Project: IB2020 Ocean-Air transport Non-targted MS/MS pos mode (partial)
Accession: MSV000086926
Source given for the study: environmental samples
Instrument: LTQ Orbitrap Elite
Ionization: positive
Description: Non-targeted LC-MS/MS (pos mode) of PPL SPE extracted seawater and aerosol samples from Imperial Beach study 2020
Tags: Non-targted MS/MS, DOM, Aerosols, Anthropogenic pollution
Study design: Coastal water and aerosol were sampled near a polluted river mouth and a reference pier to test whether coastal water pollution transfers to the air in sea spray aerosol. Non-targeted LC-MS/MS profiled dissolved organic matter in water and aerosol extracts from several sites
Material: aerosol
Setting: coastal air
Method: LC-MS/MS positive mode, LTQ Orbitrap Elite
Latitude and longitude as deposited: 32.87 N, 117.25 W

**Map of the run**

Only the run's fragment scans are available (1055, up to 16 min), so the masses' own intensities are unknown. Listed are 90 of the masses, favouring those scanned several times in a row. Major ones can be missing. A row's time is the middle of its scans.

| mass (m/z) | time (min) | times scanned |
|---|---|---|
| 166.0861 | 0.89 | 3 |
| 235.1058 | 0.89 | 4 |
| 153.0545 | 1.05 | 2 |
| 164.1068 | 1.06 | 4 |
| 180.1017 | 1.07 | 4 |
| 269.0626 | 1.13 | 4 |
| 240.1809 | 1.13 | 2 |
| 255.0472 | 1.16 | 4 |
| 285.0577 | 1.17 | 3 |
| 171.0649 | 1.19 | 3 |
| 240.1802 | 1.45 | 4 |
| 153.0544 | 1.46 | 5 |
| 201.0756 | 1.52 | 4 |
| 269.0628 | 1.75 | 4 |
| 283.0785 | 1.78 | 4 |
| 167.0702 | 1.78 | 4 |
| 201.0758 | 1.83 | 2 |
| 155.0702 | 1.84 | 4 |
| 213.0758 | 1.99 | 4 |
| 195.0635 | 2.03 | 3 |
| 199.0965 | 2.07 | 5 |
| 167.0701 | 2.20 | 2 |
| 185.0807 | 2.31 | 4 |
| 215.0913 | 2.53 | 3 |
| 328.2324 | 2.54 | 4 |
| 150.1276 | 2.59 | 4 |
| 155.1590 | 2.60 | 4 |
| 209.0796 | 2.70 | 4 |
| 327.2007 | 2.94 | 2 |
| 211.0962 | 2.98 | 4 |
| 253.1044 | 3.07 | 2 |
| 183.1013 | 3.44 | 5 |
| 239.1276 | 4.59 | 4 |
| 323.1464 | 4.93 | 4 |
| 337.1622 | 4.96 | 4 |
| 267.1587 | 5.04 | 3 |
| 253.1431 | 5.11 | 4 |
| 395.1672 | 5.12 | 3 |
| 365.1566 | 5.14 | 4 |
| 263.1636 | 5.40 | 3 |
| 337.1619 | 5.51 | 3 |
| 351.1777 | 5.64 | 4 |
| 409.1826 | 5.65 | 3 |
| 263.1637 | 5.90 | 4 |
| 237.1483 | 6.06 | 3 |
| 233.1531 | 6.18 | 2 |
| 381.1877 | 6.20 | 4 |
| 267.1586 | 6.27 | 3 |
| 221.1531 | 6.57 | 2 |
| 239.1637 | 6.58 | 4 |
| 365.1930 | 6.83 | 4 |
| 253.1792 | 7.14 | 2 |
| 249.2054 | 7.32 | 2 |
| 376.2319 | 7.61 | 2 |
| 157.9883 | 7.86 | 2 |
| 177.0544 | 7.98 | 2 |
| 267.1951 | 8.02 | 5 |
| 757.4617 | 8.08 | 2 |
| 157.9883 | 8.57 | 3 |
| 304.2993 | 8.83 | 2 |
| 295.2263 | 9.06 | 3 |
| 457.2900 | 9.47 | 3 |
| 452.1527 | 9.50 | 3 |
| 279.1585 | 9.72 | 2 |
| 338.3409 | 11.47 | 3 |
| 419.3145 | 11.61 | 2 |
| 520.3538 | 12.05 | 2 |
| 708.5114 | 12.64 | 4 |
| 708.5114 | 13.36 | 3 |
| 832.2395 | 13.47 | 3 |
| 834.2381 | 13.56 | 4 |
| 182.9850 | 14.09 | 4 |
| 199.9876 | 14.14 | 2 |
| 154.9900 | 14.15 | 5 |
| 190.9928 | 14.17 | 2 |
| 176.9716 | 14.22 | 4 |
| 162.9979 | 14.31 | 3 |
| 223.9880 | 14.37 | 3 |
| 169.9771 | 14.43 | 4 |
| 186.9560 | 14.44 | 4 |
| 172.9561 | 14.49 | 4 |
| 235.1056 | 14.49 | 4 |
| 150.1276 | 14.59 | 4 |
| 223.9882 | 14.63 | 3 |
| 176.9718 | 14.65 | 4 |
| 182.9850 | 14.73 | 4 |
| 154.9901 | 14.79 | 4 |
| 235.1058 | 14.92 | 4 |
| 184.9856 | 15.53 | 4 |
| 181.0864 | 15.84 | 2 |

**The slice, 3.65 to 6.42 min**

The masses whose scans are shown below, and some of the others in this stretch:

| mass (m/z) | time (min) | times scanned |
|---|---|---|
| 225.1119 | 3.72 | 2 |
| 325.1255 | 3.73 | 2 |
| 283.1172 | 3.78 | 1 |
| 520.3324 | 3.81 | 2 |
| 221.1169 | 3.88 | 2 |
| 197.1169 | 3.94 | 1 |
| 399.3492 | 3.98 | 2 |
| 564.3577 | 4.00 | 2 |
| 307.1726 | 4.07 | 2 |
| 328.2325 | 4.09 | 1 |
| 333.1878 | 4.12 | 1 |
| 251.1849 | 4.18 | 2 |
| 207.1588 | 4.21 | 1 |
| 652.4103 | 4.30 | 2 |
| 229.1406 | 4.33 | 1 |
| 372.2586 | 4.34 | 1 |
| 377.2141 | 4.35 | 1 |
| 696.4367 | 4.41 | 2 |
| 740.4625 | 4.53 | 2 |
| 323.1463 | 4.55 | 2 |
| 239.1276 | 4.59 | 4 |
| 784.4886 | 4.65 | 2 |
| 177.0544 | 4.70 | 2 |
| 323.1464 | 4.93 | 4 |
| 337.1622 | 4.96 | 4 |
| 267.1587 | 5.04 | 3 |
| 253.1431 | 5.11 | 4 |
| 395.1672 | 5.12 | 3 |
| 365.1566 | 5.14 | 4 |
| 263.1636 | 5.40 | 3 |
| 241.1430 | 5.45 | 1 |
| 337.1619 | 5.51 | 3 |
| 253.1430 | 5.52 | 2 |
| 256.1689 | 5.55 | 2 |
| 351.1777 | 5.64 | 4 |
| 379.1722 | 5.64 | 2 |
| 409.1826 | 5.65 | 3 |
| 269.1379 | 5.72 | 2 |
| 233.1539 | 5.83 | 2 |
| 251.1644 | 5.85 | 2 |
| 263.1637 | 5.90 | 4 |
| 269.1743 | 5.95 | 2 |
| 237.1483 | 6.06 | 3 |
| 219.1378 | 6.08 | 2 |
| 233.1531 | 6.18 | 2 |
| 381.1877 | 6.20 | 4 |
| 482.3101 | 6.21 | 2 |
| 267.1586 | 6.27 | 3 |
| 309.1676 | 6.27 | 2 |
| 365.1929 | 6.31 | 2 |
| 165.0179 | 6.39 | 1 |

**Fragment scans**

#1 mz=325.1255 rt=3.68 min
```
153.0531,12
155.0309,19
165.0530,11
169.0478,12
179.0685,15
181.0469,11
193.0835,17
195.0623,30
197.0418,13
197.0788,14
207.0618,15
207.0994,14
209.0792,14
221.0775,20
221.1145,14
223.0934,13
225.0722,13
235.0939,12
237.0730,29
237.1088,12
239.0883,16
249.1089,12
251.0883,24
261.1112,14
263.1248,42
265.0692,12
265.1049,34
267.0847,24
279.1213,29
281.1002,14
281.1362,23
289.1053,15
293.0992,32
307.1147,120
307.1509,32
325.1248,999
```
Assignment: Ion C14H22NaO7+, likely [M+Na]+ of C14H22O7; structure open.
Annotated peaks: m/z 325.1248 precursor; m/z 307.1147 C14H20NaO6+ (H2O lost); m/z 293.0992 C13H18NaO6+ (CH4O lost); m/z 263.1248 C13H20NaO4+ (CH2O3 lost); m/z 251.0883 C11H16NaO5+ (C3H6O2 lost); m/z 249.1089 C12H18NaO4+ (C2H4O3 lost); m/z 239.0883 C10H16NaO5+ (C4H6O2 lost); m/z 237.1088 C11H18NaO4+ (C3H4O3 lost); m/z 237.0730 C10H14NaO5+ (C4H8O2 lost); m/z 235.0939 C11H16NaO4+ (C3H6O3 lost); m/z 225.0722 C9H14NaO5+ (C5H8O2 lost); m/z 223.0934 C10H16NaO4+ (C4H6O3 lost); m/z 221.1145 C11H18NaO3+ (C3H4O4 lost); m/z 221.0775 C10H14NaO4+ (C4H8O3 lost); m/z 209.0792 C11H13O4+; m/z 207.0994 C10H16NaO3+ (C4H6O4 lost); m/z 207.0618 C9H12NaO4+ (C5H10O3 lost); m/z 197.0788 C8H14NaO4+ (C6H8O3 lost); m/z 197.0418 C7H10NaO5+ (C7H12O2 lost); m/z 195.0623 C8H12NaO4+ (C6H10O3 lost); m/z 193.0835 C9H14NaO3+ (C5H8O4 lost); m/z 181.0469 C7H10NaO4+ (C7H12O3 lost); m/z 155.0309 C5H8NaO4+ (C9H14O3 lost)

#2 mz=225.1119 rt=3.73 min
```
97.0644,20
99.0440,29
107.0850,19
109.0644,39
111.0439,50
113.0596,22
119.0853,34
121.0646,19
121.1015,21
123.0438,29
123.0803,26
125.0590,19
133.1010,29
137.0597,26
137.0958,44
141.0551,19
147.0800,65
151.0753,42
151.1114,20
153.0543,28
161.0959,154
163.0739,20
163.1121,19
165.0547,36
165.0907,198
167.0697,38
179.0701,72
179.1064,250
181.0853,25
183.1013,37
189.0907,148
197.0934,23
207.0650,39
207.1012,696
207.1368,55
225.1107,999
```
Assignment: Ion C12H17O4+, likely [M+H]+ of C12H16O4; structure open.
Annotated peaks: m/z 225.1107 precursor; m/z 207.1012 C12H15O3+ (H2O lost); m/z 189.0907 C12H13O2+ (2 H2O lost); m/z 183.1013 C10H15O3+ (C2H2O lost); m/z 179.1064 C11H15O2+ (CH2O2 lost); m/z 179.0701 C10H11O3+ (C2H6O lost); m/z 167.0697 C9H11O3+ (C3H6O lost); m/z 165.0907 C10H13O2+ (C2H4O2 lost); m/z 165.0547 C9H9O3+ (C3H8O lost); m/z 161.0959 C11H13O+ (CH2O2 + H2O lost); m/z 151.0753 C9H11O2+ (C3H6O2 lost); m/z 147.0800 C10H11O+ (C2H6O3 lost); m/z 137.0958 C9H13O+ (C3H4O3 lost); m/z 133.1010 C10H13+ (C2H4O4 lost); m/z 123.0438 C7H7O2+ (C5H10O2 lost); m/z 119.0853 C9H11+ (C3H6O4 lost); m/z 111.0439 C6H7O2+ (C6H10O2 lost); m/z 109.0644 C7H9O+ (C5H8O3 lost); m/z 99.0440 C5H7O2+ (C7H10O2 lost)

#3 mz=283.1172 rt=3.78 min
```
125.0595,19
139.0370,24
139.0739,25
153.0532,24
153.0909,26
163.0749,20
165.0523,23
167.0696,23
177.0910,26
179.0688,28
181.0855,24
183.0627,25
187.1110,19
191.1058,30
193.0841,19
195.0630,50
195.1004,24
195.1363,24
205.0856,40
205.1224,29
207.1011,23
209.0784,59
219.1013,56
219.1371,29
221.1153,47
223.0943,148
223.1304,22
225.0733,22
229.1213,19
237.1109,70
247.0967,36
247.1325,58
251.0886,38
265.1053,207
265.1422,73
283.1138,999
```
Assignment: Ion formula probably C12H20NaO6+.
Annotated peaks: m/z 283.1138 precursor; m/z 251.0886 C11H16NaO5+ (CH4O lost); m/z 225.0733 C9H14NaO5+ (C3H6O lost); m/z 223.0943 C10H16NaO4+ (C2H4O2 lost); m/z 209.0784 C9H14NaO4+ (C3H6O2 lost); m/z 207.1011 C12H15O3+; m/z 205.0856 C12H13O3+; m/z 195.1004 C11H15O3+; m/z 195.0630 C8H12NaO4+ (C4H8O2 lost); m/z 191.1058 C12H15O2+; m/z 183.0627 C7H12NaO4+ (C5H8O2 lost); m/z 181.0855 C10H13O3+; m/z 179.0688 C10H11O3+; m/z 177.0910 C11H13O2+; m/z 167.0696 C9H11O3+; m/z 165.0523 C7H10NaO3+ (C5H10O3 lost); m/z 163.0749 C10H11O2+; m/z 153.0909 C9H13O2+ (C3H7NaO4 lost); m/z 153.0532 C8H9O3+; m/z 139.0739 C8H11O2+ (C4H9NaO4 lost); m/z 139.0370 C5H8NaO3+ (C7H12O3 lost); m/z 125.0595 C7H9O2+ (C5H11NaO4 lost)

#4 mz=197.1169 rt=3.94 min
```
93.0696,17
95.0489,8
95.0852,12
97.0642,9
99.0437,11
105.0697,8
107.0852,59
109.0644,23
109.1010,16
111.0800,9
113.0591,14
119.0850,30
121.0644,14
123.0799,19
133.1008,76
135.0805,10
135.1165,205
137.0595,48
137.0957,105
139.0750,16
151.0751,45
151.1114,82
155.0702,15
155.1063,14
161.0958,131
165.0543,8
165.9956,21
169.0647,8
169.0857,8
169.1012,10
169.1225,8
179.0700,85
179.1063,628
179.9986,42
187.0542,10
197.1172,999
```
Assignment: Likely Loliolide, CC1(C)CC(O)CC2(C)OC(=O)C=C12 or a close isomer (C11H16O3, [M+H]+).
Annotated peaks: m/z 197.1172 precursor; m/z 179.1063 C11H15O2+ (H2O lost); m/z 161.0958 C11H13O+ (2 H2O lost); m/z 151.1114 C10H15O+ (CH2O2 lost); m/z 151.0751 C9H11O2+ (C2H6O lost); m/z 137.0957 C9H13O+ (C2H4O2 lost); m/z 137.0595 C8H9O2+ (C3H8O lost); m/z 135.1165 C10H15+ (CH2O3 lost); m/z 133.1008 C10H13+ (CH2O2 + H2O lost); m/z 119.0850 C9H11+ (C2H6O3 lost); m/z 107.0852 C8H11+ (C3H6O3 lost)
Possible structures for C11H16O3 [M+H]+ (probability): Loliolide, CC1(C)CC(O)CC2(C)OC(=O)C=C12 43%; something else 57%

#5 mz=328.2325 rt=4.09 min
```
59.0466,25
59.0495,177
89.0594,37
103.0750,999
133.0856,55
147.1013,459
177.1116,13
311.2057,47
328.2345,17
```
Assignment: [M+NH4]+ of C14H30O7; a weak lead is COCCOCCOCCOCCOCCOCCOC or something close to it. Likely class: Organooxygen compounds.
Annotated peaks: m/z 328.2345 precursor; m/z 311.2057 C14H31O7+ (NH3 lost); m/z 147.1013 C7H15O3+; m/z 133.0856 C6H13O3+; m/z 103.0750 C5H11O2+; m/z 59.0495 C3H7O+
Possible structures for C14H30O7 [M+NH4]+ (probability): COCCOCCOCCOCCOCCOCCOC 32%; COCCOCCOCCOCCCOCCOCCO 6%; OCCOCCOCCCOCCCOCCOCCO 5%; something else 57%

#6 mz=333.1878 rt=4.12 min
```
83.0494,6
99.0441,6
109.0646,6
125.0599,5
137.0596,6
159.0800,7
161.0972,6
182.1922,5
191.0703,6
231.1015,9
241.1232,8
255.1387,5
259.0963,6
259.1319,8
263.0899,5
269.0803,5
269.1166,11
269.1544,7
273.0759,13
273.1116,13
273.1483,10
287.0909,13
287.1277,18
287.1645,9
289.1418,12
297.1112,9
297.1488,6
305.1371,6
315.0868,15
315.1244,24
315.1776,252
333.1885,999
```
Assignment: Comes out with scan 5, and the two masses fit one molecule, C14H30O7, as [M+NH4]+ there and [M+Na]+ here. That would make the ion C14H30NaO7+.
Annotated peaks: m/z 333.1885 precursor; m/z 315.1776 C14H28NaO6+ (H2O lost)

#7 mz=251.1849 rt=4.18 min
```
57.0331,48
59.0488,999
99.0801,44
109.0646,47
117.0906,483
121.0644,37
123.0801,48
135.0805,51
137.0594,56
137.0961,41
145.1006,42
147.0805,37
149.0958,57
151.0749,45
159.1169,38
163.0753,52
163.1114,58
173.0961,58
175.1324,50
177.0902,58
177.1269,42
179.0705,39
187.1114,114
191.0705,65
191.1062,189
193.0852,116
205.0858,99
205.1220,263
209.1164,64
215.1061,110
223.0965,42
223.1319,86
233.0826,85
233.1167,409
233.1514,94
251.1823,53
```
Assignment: [M+H]+ of C12H26O5; a weak lead is Tetrapropylene glycol, CC(O)COC(C)COC(C)COC(C)CO or something close to it. Likely class: Organooxygen compounds.
Annotated peaks: m/z 251.1823 precursor; m/z 175.1324 C9H19O3+ (C3H8O2 lost); m/z 163.1114 C11H15O+; m/z 149.0958 C10H13O+; m/z 137.0961 C9H13O+; m/z 135.0805 C9H11O+; m/z 123.0801 C8H11O+; m/z 117.0906 C6H13O2+ (C6H14O3 lost); m/z 109.0646 C7H9O+; m/z 99.0801 C6H11O+; m/z 59.0488 C3H7O+ (C9H20O4 lost); m/z 57.0331 C3H5O+
Possible structures for C12H26O5 [M+H]+ (probability): Tetrapropylene glycol, CC(O)COC(C)COC(C)COC(C)CO 26%; CC(O)COCC(C)OC(C)COCC(C)O 11%; something else 63%

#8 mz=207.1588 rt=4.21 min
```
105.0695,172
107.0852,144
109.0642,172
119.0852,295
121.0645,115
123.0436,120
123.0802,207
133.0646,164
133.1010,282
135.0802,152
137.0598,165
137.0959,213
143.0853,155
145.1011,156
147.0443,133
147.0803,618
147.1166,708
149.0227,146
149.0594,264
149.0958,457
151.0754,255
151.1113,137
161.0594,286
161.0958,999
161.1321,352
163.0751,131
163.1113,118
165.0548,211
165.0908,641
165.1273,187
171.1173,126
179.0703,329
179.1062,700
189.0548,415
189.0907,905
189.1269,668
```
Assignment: The ion is C10H23O4+. A better scan would help confirm this.

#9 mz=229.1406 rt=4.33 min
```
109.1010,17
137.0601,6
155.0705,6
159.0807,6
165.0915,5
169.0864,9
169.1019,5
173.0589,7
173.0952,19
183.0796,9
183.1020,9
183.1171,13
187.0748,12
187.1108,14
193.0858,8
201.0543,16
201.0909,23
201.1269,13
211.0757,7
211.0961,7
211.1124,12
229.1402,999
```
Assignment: The ion is C10H22NaO4+. This ion alone may not settle the call.

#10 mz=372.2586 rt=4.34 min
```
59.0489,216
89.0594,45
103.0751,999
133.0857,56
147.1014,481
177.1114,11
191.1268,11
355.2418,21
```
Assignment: [M+NH4]+ of C16H34O8, probably COCCOCCOCCOCCOCCOCCOCCOC. Likely class: Organooxygen compounds.
Annotated peaks: m/z 147.1014 C7H15O3+ (piece *CCOCCOCCOC); m/z 133.0857 C6H13O3+ (piece *COCCOCCOC); m/z 103.0751 C5H11O2+ (piece *CCOCCOC); m/z 89.0594 C4H9O2+ (piece *COCCOC); m/z 59.0489 C3H7O+
Possible structures for C16H34O8 [M+NH4]+ (probability): COCCOCCOCCOCCOCCOCCOCCOC 79%; something else 21%

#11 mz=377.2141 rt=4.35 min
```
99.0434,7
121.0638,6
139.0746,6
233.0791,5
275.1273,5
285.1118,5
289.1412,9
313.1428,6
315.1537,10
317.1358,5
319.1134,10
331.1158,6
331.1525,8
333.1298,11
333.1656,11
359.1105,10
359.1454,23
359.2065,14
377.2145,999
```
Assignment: Comes out with scan 10, and together they fit one molecule, C16H34O8, as [M+NH4]+ there and [M+Na]+ here. So this ion is probably C16H34NaO8+.

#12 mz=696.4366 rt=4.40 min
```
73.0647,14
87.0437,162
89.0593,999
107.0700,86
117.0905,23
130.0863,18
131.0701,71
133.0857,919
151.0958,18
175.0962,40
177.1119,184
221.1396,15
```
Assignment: [M+NH4]+ of C30H62O16, probably HO-PEG15-OH, OCCOCCOCCOCCOCCOCCOCCOCCOCCOCCOCCOCCOCCOCCOCCO. Likely class: Organooxygen compounds.
Annotated peaks: m/z 177.1119 C8H17O4+ (piece *CCOCCOCCOCCO); m/z 175.0962 C8H15O4+; m/z 133.0857 C6H13O3+ (piece *CCOCCOCCO); m/z 131.0701 C6H11O3+; m/z 107.0700 C4H11O3+ (piece *OCCOCCO); m/z 89.0593 C4H9O2+ (piece *CCOCCO); m/z 87.0437 C4H7O2+
Possible structures for C30H62O16 [M+NH4]+ (probability): HO-PEG15-OH, OCCOCCOCCOCCOCCOCCOCCOCCOCCOCCOCCOCCOCCOCCOCCO 89%; something else 11%

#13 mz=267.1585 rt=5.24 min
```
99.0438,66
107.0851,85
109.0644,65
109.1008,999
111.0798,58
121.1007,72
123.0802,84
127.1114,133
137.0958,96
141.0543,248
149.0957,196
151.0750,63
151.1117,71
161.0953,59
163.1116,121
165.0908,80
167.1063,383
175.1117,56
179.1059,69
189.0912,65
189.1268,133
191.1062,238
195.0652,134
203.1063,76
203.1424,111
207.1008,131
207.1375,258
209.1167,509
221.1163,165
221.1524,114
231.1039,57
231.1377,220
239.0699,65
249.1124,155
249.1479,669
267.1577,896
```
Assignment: The ion is C15H23O4+.
Annotated peaks: m/z 267.1577 precursor; m/z 249.1479 C15H21O3+ (H2O lost); m/z 231.1377 C15H19O2+ (2 H2O lost); m/z 221.1524 C14H21O2+ (CH2O2 lost); m/z 221.1163 C13H17O3+ (C2H6O lost); m/z 209.1167 C12H17O3+ (C3H6O lost); m/z 207.1375 C13H19O2+ (C2H4O2 lost); m/z 207.1008 C12H15O3+ (C3H8O lost); m/z 203.1424 C14H19O+ (CH2O2 + H2O lost); m/z 203.1063 C13H15O2+; m/z 195.0652 C10H11O4+ (C5H12 lost); m/z 191.1062 C12H15O2+ (C3H8O2 lost); m/z 189.1268 C13H17O+ (C2H6O3 lost); m/z 189.0912 C12H13O2+; m/z 179.1059 C11H15O2+ (C4H8O2 lost); m/z 175.1117 C12H15O+ (C3H8O3 lost); m/z 167.1063 C10H15O2+ (C5H8O2 lost); m/z 165.0908 C10H13O2+ (C5H10O2 lost); m/z 163.1116 C11H15O+ (C4H8O3 lost); m/z 161.0953 C11H13O+ (C4H10O3 lost); m/z 151.1117 C10H15O+ (C5H8O3 lost); m/z 151.0750 C9H11O2+ (C6H12O2 lost); m/z 149.0957 C10H13O+ (C5H10O3 lost); m/z 141.0543 C7H9O3+ (C8H14O lost); m/z 137.0958 C9H13O+ (C6H10O3 lost); m/z 127.1114 C8H15O+ (C7H8O3 lost); m/z 123.0802 C8H11O+ (C7H12O3 lost); m/z 121.1007 C9H13+ (C6H10O4 lost); m/z 111.0798 C7H11O+ (C8H12O3 lost); m/z 109.1008 C8H13+ (C7H10O4 lost); m/z 109.0644 C7H9O+ (C8H14O3 lost); m/z 107.0851 C8H11+ (C7H12O4 lost); m/z 99.0438 C5H7O2+ (C10H16O2 lost)

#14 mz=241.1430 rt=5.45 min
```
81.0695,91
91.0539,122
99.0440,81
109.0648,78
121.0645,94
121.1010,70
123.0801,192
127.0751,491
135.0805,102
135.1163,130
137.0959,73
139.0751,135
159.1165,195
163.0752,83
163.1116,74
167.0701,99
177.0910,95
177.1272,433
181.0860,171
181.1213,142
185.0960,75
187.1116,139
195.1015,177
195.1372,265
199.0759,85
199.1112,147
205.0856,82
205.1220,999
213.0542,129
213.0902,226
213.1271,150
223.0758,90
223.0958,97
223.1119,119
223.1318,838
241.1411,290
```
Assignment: Ion C13H21O4+, likely [M+H]+ of C13H20O4; structure open.
Annotated peaks: m/z 241.1411 precursor; m/z 223.1318 C13H19O3+ (H2O lost); m/z 205.1220 C13H17O2+ (2 H2O lost); m/z 195.1372 C12H19O2+ (CH2O2 lost); m/z 195.1015 C11H15O3+ (C2H6O lost); m/z 187.1116 C13H15O+ (3 H2O lost); m/z 181.1213 C11H17O2+ (C2H4O2 lost); m/z 181.0860 C10H13O3+ (C3H8O lost); m/z 177.1272 C12H17O+ (CH2O2 + H2O lost); m/z 177.0910 C11H13O2+; m/z 167.0701 C9H11O3+ (C4H10O lost); m/z 163.1116 C11H15O+ (C2H6O3 lost); m/z 163.0752 C10H11O2+; m/z 159.1165 C12H15+; m/z 139.0751 C8H11O2+ (C5H10O2 lost); m/z 137.0959 C9H13O+ (C4H8O3 lost); m/z 135.1163 C10H15+ (C3H6O4 lost); m/z 135.0805 C9H11O+ (C4H10O3 lost); m/z 127.0751 C7H11O2+ (C6H10O2 lost); m/z 123.0801 C8H11O+ (C5H10O3 lost); m/z 121.1010 C9H13+ (C4H8O4 lost); m/z 121.0645 C8H9O+ (C5H12O3 lost); m/z 109.0648 C7H9O+ (C6H12O3 lost); m/z 99.0440 C5H7O2+ (C8H14O2 lost); m/z 91.0539 C7H7+ (C6H14O4 lost); m/z 81.0695 C6H9+ (C7H12O4 lost)

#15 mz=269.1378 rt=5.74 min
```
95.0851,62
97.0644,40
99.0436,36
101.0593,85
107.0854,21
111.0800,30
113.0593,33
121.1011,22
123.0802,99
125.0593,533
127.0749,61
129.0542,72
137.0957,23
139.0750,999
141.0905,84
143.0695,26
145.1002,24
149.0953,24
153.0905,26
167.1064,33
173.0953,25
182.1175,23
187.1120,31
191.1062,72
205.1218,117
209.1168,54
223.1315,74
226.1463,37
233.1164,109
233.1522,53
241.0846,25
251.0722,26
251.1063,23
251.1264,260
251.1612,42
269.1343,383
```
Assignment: The ion is C14H21O5+.
Annotated peaks: m/z 269.1343 precursor; m/z 251.1264 C14H19O4+ (H2O lost); m/z 233.1164 C14H17O3+ (2 H2O lost); m/z 223.1315 C13H19O3+ (CH2O2 lost); m/z 209.1168 C12H17O3+ (C2H4O2 lost); m/z 205.1218 C13H17O2+ (CH2O2 + H2O lost); m/z 191.1062 C12H15O2+ (C2H6O3 lost); m/z 141.0905 C8H13O2+ (C6H8O3 lost); m/z 139.0750 C8H11O2+ (C6H10O3 lost); m/z 129.0542 C6H9O3+ (C8H12O2 lost); m/z 127.0749 C7H11O2+ (C7H10O3 lost); m/z 125.0593 C7H9O2+ (C7H12O3 lost); m/z 123.0802 C8H11O+ (C6H10O4 lost); m/z 101.0593 C5H9O2+ (C9H12O3 lost); m/z 97.0644 C6H9O+ (C8H12O4 lost); m/z 95.0851 C7H11+ (C7H10O5 lost)

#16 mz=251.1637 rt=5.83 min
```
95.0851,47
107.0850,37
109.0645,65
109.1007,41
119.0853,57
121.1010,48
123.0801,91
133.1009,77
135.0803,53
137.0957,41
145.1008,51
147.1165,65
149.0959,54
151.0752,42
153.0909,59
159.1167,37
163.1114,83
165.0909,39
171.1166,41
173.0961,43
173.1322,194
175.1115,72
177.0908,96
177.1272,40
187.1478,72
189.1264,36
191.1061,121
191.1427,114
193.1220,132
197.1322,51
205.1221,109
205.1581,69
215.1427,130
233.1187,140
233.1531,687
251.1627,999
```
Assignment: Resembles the [M+H-H2O]+ spectrum of artemisinin (CC1CCC2C(C)C(=O)OC3OC4(C)CCC1C32OO4, m/z 265.1434); the precursor differs by +H2 -O. 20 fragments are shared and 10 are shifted. Ion formula C15H23O3+. The formula is firmer than the structure.
Annotated peaks: m/z 251.1627 precursor; m/z 233.1531 C15H21O2+ (H2O lost); m/z 215.1427 C15H19O+ (2 H2O lost); m/z 205.1581 C14H21O+ (CH2O2 lost); m/z 205.1221 C13H17O2+ (C2H6O lost); m/z 197.1322 C15H17+ (3 H2O lost); m/z 193.1220 C12H17O2+ (C3H6O lost); m/z 191.1427 C13H19O+ (C2H4O2 lost); m/z 191.1061 C12H15O2+ (C3H8O lost); m/z 187.1478 C14H19+ (CH2O2 + H2O lost); m/z 177.1272 C12H17O+ (C3H6O2 lost); m/z 177.0908 C11H13O2+ (C4H10O lost); m/z 175.1115 C12H15O+ (C3H8O2 lost); m/z 173.1322 C13H17+ (C2H6O3 lost); m/z 173.0961 C12H13O+; m/z 165.0909 C10H13O2+ (C5H10O lost); m/z 163.1114 C11H15O+ (C4H8O2 lost); m/z 159.1167 C12H15+ (C3H8O3 lost); m/z 151.0752 C9H11O2+ (C6H12O lost); m/z 149.0959 C10H13O+ (C5H10O2 lost); m/z 147.1165 C11H15+ (C4H8O3 lost); m/z 145.1008 C11H13+ (C4H10O3 lost); m/z 137.0957 C9H13O+ (C6H10O2 lost); m/z 135.0803 C9H11O+ (C6H12O2 lost); m/z 133.1009 C10H13+ (C5H10O3 lost); m/z 123.0801 C8H11O+ (C7H12O2 lost); m/z 121.1010 C9H13+ (C6H10O3 lost); m/z 119.0853 C9H11+ (C6H12O3 lost); m/z 109.1007 C8H13+ (C7H10O3 lost); m/z 109.0645 C7H9O+ (C8H14O2 lost); m/z 107.0850 C8H11+ (C7H12O3 lost); m/z 95.0851 C7H11+ (C8H12O3 lost)

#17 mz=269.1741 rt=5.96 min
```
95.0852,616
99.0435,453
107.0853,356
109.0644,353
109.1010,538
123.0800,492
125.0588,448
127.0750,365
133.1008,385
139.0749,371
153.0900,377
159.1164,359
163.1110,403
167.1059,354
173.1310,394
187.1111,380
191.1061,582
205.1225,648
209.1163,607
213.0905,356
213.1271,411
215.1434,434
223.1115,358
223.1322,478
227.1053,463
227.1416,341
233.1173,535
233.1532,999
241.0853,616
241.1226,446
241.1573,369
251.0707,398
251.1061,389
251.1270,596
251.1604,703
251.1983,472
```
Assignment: The ion is C15H25O4+.
Annotated peaks: m/z 233.1532 C15H21O2+ (2 H2O lost); m/z 223.1322 C13H19O3+ (C2H6O lost); m/z 209.1163 C12H17O3+ (C3H8O lost); m/z 205.1225 C13H17O2+; m/z 191.1061 C12H15O2+; m/z 187.1111 C13H15O+; m/z 173.1310 C13H17+; m/z 167.1059 C10H15O2+ (C5H10O2 lost); m/z 163.1110 C11H15O+ (C4H10O3 lost); m/z 159.1164 C12H15+; m/z 153.0900 C9H13O2+ (C6H12O2 lost); m/z 139.0749 C8H11O2+ (C7H14O2 lost); m/z 133.1008 C10H13+ (C5H12O4 lost); m/z 127.0750 C7H11O2+ (C8H14O2 lost); m/z 125.0588 C7H9O2+ (C8H16O2 lost); m/z 123.0800 C8H11O+ (C7H14O3 lost); m/z 109.1010 C8H13+ (C7H12O4 lost); m/z 109.0644 C7H9O+ (C8H16O3 lost); m/z 107.0853 C8H11+ (C7H14O4 lost); m/z 99.0435 C5H7O2+ (C10H18O2 lost); m/z 95.0852 C7H11+ (C8H14O4 lost)

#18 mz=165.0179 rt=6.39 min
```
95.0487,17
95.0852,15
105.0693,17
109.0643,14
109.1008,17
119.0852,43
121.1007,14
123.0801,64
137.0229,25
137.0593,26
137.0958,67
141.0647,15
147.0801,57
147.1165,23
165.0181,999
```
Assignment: Precursor loses CO to 137.0229. No formula scored well. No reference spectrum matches.

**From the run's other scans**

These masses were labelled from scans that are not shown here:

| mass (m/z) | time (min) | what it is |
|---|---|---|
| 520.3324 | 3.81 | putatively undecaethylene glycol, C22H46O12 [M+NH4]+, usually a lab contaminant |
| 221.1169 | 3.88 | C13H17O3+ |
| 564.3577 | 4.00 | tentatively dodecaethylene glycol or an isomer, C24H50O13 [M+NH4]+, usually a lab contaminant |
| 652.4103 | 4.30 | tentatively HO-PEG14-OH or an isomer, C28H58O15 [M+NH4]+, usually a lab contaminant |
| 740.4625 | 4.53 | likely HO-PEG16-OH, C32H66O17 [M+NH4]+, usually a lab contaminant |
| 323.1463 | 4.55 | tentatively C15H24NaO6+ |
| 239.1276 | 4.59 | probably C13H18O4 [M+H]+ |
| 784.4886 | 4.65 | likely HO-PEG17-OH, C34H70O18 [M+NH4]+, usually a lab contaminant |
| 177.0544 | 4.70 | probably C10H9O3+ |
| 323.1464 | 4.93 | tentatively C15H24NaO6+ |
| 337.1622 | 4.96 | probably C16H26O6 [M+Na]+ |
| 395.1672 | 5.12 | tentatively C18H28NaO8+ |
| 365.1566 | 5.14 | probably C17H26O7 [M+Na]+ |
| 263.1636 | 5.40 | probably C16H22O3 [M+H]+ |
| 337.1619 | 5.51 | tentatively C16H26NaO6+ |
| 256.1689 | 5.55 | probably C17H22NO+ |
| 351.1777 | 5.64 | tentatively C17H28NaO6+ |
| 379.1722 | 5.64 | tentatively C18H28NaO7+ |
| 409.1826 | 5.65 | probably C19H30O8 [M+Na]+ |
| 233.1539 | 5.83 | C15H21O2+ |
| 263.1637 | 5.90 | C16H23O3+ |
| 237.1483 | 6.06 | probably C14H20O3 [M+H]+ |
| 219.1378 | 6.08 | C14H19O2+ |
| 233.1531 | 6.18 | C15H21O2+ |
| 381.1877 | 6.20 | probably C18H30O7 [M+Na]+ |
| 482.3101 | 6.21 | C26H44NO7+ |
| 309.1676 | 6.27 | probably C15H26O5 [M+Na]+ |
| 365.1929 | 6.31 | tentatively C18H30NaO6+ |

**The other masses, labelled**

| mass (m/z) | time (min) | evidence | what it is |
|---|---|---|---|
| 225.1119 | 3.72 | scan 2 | probably C12H16O4 [M+H]+ |
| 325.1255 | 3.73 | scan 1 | probably C14H22O7 [M+Na]+ |
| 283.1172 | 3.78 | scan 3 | tentatively C12H20NaO6+ |
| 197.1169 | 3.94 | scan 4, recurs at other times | likely Loliolide or an isomer, C11H16O3 [M+H]+ (perhaps background, or a peak's tail) |
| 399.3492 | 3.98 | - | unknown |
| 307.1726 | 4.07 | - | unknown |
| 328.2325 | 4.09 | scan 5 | tentatively COCCOCCOCCOCCOCCOCCOC or an isomer, C14H30O7 [M+NH4]+, usually a lab contaminant |
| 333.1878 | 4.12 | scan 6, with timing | probably [M+Na]+ of the molecule that gives 328.2325 (tentatively COCCOCCOCCOCCOCCOCCOC or an isomer), usually a lab contaminant |
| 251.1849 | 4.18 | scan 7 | tentatively Tetrapropylene glycol or an isomer, C12H26O5 [M+H]+, usually a lab contaminant |
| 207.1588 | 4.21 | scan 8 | probably C10H23O4+ |
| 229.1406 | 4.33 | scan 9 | probably C10H22NaO4+ |
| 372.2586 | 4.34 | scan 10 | likely COCCOCCOCCOCCOCCOCCOCCOC, C16H34O8 [M+NH4]+, usually a lab contaminant |
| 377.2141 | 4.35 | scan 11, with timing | probably [M+Na]+ of the molecule that gives 372.2586 (likely COCCOCCOCCOCCOCCOCCOCCOC), usually a lab contaminant |
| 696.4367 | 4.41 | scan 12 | likely HO-PEG15-OH, C30H62O16 [M+NH4]+, usually a lab contaminant |
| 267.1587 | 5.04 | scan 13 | C15H23O4+ |
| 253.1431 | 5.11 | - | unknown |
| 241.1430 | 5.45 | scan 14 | probably C13H20O4 [M+H]+ |
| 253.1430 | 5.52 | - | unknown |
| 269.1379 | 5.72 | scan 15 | C14H21O5+ |
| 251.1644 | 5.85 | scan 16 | C15H23O3+ |
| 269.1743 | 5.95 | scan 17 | C15H25O4+ |
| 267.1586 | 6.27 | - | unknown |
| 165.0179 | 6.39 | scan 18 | unknown |

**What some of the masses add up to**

- At 4.09 min, 2 masses probably come from one molecule, tentatively COCCOCCOCCOCCOCCOCCOC or an isomer (C14H30O7), usually a lab contaminant: 328.2325 [M+NH4]+ and 333.1878 [M+Na]+.
- At 4.34 min, 2 masses probably come from one molecule, likely COCCOCCOCCOCCOCCOCCOCCOC (C16H34O8), usually a lab contaminant: 372.2586 [M+NH4]+ and 377.2141 [M+Na]+.